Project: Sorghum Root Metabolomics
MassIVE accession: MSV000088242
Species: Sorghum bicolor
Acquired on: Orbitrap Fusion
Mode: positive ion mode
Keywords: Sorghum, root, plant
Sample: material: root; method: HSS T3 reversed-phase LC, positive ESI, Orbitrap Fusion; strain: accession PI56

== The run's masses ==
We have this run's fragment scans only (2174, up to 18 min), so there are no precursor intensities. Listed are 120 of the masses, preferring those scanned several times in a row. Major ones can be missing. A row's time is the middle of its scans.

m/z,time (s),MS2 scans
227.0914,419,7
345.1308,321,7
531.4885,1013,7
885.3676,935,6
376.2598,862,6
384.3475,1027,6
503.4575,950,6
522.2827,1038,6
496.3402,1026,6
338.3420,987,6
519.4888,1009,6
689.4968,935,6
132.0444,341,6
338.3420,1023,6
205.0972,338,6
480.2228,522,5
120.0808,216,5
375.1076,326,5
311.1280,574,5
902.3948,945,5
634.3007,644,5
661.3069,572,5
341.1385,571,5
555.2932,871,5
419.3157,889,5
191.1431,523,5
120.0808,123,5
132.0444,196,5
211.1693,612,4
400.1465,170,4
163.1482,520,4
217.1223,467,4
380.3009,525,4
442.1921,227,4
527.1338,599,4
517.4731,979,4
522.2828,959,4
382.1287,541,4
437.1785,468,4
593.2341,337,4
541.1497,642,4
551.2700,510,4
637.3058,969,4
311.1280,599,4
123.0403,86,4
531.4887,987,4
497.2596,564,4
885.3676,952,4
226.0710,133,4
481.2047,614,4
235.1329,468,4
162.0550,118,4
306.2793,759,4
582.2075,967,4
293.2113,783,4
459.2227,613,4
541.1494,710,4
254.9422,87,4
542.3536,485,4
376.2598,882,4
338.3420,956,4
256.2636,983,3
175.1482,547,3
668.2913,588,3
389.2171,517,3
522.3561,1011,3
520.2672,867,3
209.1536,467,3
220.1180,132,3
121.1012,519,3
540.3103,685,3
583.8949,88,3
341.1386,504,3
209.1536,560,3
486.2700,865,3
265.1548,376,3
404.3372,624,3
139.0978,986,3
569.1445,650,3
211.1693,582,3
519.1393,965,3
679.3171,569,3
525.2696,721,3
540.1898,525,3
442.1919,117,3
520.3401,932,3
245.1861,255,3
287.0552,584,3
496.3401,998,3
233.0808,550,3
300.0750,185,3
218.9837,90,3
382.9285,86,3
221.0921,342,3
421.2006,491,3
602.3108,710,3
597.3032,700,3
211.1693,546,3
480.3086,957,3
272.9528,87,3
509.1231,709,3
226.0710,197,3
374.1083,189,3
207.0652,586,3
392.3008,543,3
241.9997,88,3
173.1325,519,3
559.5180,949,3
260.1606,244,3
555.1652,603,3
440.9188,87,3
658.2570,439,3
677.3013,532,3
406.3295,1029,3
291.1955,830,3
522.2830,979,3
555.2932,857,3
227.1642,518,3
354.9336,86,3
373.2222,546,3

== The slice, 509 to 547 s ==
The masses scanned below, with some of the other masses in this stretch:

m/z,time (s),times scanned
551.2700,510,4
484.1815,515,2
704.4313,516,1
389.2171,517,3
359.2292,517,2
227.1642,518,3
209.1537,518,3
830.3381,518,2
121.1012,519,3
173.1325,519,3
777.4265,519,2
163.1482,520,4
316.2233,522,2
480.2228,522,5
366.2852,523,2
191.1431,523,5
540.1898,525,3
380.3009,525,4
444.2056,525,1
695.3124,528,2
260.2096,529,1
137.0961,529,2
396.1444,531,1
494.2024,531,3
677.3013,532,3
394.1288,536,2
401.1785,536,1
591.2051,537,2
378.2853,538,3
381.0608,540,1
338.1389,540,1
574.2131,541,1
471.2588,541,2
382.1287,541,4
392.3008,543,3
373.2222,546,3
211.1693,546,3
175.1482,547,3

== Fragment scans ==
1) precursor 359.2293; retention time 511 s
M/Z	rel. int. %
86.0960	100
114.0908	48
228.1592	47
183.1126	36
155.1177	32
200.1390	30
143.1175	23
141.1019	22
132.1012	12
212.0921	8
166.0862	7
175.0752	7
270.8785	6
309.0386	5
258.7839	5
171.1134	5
[M+H]+ of C16H30N4O5; a weak lead is Asn-Ile-Leu, CCC(C)C(NC(=O)C(N)CC(N)=O)C(=O)NC(CC(C)C)C(=O)O or something close to it. Likely class: Polypeptides. A better scan would help confirm this.
Peak formulas, by exact mass:
86.0960: C5H12N+
114.0908: C6H12NO+
132.1012: C6H14NO2+
141.1019: C7H13N2O+
143.1175: C7H15N2O+
155.1177: C8H15N2O+
166.0862: C9H12NO2+
175.0752: C11H11O2+
183.1126: C9H15N2O2+
200.1390: C9H18N3O2+
228.1592: C12H22NO3+

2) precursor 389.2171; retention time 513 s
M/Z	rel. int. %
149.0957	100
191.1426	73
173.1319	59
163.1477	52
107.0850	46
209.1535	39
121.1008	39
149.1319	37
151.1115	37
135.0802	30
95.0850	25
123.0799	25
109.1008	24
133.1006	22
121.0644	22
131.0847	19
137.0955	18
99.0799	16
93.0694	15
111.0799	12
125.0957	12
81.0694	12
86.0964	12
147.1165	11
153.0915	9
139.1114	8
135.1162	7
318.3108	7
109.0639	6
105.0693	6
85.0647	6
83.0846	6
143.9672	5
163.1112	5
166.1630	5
Mass differences fit C6H12O6 to 209.1535. By mass alone: 173.1319 C13H17+, 163.1477 C12H19+, 163.1112 C11H15O+, 151.1115 C10H15O+, 149.1319 C11H17+, 149.0957 C10H13O+, 147.1165 C11H15+, 139.1114 C9H15O+, 137.0955 C9H13O+, 135.1162 C10H15+, 135.0802 C9H11O+, 133.1006 C10H13+, 131.0847 C10H11+, 125.0957 C8H13O+, 123.0799 C8H11O+, 121.1008 C9H13+, 121.0644 C8H9O+, 111.0799 C7H11O+, 109.1008 C8H13+, 107.0850 C8H11+, 105.0693 C8H9+, 99.0799 C6H11O+, 95.0850 C7H11+, 93.0694 C7H9+, 86.0964 C5H12N+, 85.0647 C5H9O+, 81.0694 C6H9+.

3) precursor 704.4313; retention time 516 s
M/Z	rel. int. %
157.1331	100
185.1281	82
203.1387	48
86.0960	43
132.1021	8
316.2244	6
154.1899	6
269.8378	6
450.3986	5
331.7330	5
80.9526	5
By mass alone: 157.1331 C8H17N2O+, 86.0960 C5H12N+.

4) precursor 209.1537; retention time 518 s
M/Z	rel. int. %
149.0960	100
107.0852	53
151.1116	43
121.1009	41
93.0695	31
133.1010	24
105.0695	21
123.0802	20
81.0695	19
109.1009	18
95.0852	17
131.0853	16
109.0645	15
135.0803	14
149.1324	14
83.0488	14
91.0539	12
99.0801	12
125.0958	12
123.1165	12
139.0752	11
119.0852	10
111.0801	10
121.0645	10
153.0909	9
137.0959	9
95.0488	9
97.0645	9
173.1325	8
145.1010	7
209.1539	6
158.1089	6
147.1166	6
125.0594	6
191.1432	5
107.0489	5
The ion is C13H21O2+.
Peak formulas, by exact mass:
81.0695: C6H9+
83.0488: C5H7O+
91.0539: C7H7+
93.0695: C7H9+
95.0488: C6H7O+
95.0852: C7H11+
97.0645: C6H9O+
99.0801: C6H11O+
105.0695: C8H9+
107.0489: C7H7O+
107.0852: C8H11+
109.0645: C7H9O+
109.1009: C8H13+
111.0801: C7H11O+
119.0852: C9H11+
121.0645: C8H9O+
121.1009: C9H13+
123.0802: C8H11O+
123.1165: C9H15+
125.0594: C7H9O2+
125.0958: C8H13O+
131.0853: C10H11+
133.1010: C10H13+
135.0803: C9H11O+
137.0959: C9H13O+
139.0752: C8H11O2+
145.1010: C11H13+
147.1166: C11H15+
149.0960: C10H13O+
149.1324: C11H17+
151.1116: C10H15O+
153.0909: C9H13O2+
173.1325: C13H17+
191.1432: C13H19O+
209.1539: C13H21O2+ precursor

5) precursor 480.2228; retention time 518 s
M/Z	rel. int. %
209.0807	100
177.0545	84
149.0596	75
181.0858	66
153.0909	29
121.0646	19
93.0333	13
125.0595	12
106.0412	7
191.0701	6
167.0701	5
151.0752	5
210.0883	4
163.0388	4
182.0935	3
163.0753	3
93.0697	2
Ion C24H34NO9+, likely [M+NH4]+ of C24H30O9; structure open.
Peak formulas, by exact mass:
93.0333: C6H5O+
121.0646: C8H9O+
125.0595: C7H9O2+
149.0596: C9H9O2+
151.0752: C9H11O2+
153.0909: C9H13O2+
167.0701: C9H11O3+
177.0545: C10H9O3+
181.0858: C10H13O3+
191.0701: C11H11O3+
209.0807: C11H13O4+

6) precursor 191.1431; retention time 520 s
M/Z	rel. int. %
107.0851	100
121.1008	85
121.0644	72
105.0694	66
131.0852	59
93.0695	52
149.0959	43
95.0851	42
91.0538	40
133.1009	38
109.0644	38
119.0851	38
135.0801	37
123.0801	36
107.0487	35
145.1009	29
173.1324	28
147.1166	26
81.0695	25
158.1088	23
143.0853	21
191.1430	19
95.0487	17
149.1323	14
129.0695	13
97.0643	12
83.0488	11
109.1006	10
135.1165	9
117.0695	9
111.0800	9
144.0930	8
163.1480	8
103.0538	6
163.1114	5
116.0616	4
The ion is C13H19O+. Possibly formed in the source.
Peak formulas, by exact mass:
81.0695: C6H9+
83.0488: C5H7O+
91.0538: C7H7+
93.0695: C7H9+
95.0487: C6H7O+
95.0851: C7H11+
97.0643: C6H9O+
103.0538: C8H7+
105.0694: C8H9+
107.0487: C7H7O+
107.0851: C8H11+
109.0644: C7H9O+
109.1006: C8H13+
111.0800: C7H11O+
117.0695: C9H9+
119.0851: C9H11+
121.0644: C8H9O+
121.1008: C9H13+
123.0801: C8H11O+
129.0695: C10H9+
131.0852: C10H11+
133.1009: C10H13+
135.0801: C9H11O+
135.1165: C10H15+
143.0853: C11H11+
145.1009: C11H13+
147.1166: C11H15+
149.0959: C10H13O+
149.1323: C11H17+
158.1088: C12H14+•
163.1114: C11H15O+
163.1480: C12H19+
173.1324: C13H17+
191.1430: C13H19O+ precursor

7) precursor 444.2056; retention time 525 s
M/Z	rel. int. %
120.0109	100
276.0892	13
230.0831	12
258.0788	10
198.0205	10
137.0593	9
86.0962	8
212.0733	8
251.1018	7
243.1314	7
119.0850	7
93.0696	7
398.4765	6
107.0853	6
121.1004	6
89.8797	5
By mass alone: 137.0593 C8H9O2+, 121.1004 C9H13+, 119.0850 C9H11+, 107.0853 C8H11+, 93.0696 C7H9+, 86.0962 C5H12N+.

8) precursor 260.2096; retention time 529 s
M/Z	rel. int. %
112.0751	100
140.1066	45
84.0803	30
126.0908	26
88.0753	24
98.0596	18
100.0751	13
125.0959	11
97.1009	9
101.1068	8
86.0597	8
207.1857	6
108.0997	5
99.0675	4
By mass alone: 101.1068 C5H13N2+, 97.1009 C7H13+, 84.0803 C5H10N+.

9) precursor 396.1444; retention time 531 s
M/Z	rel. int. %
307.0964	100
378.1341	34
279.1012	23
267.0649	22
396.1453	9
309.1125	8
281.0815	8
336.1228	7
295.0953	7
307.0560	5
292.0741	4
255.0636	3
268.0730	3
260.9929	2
The ion is C22H22NO6+.

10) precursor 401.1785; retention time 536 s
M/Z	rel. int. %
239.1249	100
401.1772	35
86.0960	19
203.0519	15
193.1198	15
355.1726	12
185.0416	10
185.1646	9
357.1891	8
Mass differences fit CH2O2 to 355.1726, C6H10O5 to 239.1249. By mass alone: 86.0960 C5H12N+.

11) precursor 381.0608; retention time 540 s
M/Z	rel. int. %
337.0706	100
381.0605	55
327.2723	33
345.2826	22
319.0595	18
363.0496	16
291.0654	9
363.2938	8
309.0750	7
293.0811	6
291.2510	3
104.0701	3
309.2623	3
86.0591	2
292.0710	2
Tentative composition C20H13O8+.

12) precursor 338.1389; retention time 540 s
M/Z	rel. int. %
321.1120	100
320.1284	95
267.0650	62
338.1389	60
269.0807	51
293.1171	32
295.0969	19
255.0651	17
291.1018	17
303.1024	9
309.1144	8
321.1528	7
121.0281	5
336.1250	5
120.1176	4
The ion is C20H20NO4+.

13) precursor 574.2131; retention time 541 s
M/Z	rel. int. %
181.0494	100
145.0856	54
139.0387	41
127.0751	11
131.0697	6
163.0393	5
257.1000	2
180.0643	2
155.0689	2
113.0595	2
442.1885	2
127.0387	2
By mass alone: 145.0856 C7H13O3+, 139.0387 C7H7O3+, 131.0697 C6H11O3+, 127.0751 C7H11O2+.

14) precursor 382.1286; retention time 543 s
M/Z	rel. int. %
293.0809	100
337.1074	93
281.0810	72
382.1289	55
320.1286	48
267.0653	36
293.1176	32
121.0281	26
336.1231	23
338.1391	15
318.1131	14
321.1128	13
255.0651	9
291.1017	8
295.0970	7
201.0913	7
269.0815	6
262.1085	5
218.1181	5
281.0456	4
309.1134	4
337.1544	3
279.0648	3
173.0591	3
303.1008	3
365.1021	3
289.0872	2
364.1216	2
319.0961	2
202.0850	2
The ion is C21H20NO6+.

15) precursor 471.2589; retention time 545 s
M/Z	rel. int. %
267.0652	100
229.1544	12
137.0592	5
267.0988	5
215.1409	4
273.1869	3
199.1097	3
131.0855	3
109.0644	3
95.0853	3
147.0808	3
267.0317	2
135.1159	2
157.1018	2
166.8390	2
The ion is C24H39O9+. A better scan would help confirm this. Much of the strong signal is not assigned to this ion.

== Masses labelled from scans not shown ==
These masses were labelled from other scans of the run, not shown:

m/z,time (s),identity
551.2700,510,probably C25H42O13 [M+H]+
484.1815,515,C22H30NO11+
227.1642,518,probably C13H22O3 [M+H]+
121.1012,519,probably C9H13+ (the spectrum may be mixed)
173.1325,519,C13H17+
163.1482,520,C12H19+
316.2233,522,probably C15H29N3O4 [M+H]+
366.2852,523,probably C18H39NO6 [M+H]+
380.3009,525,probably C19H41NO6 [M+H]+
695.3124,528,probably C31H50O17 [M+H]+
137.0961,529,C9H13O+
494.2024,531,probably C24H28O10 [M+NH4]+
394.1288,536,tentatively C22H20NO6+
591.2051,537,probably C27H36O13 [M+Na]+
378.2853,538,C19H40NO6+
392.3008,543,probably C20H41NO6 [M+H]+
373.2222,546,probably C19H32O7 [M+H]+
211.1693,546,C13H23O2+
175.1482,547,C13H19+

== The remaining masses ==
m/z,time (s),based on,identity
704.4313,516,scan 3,unknown
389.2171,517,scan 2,unknown
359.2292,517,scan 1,"tentatively Asn-Ile-Leu or an isomer, C16H30N4O5 [M+H]+"
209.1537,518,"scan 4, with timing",probably [M+H-H2O]+ of the molecule that gives 227.1642 (C13H22O3)
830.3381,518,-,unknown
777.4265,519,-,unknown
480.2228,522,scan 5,probably C24H30O9 [M+NH4]+
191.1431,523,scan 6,C13H19O+
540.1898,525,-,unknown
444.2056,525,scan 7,unknown
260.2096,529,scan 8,unknown
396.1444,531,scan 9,probably C22H22NO6+
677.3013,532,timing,probably [M+H-H2O]+ of the molecule that gives 695.3124 (C31H50O17)
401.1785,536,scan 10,unknown
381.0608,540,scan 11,tentatively C20H13O8+
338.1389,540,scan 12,probably C20H20NO4+
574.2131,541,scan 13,unknown
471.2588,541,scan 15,probably C24H39O9+ (the spectrum may be mixed)
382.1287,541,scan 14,probably C21H20NO6+

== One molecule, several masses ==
- At 518 s, 2 masses probably come from one molecule, C13H22O3: 227.1642 [M+H]+ and 209.1537 [M+H-H2O]+.
- At 528 s, 2 masses probably come from one molecule, C31H50O17: 695.3124 [M+H]+ and 677.3013 [M+H-H2O]+.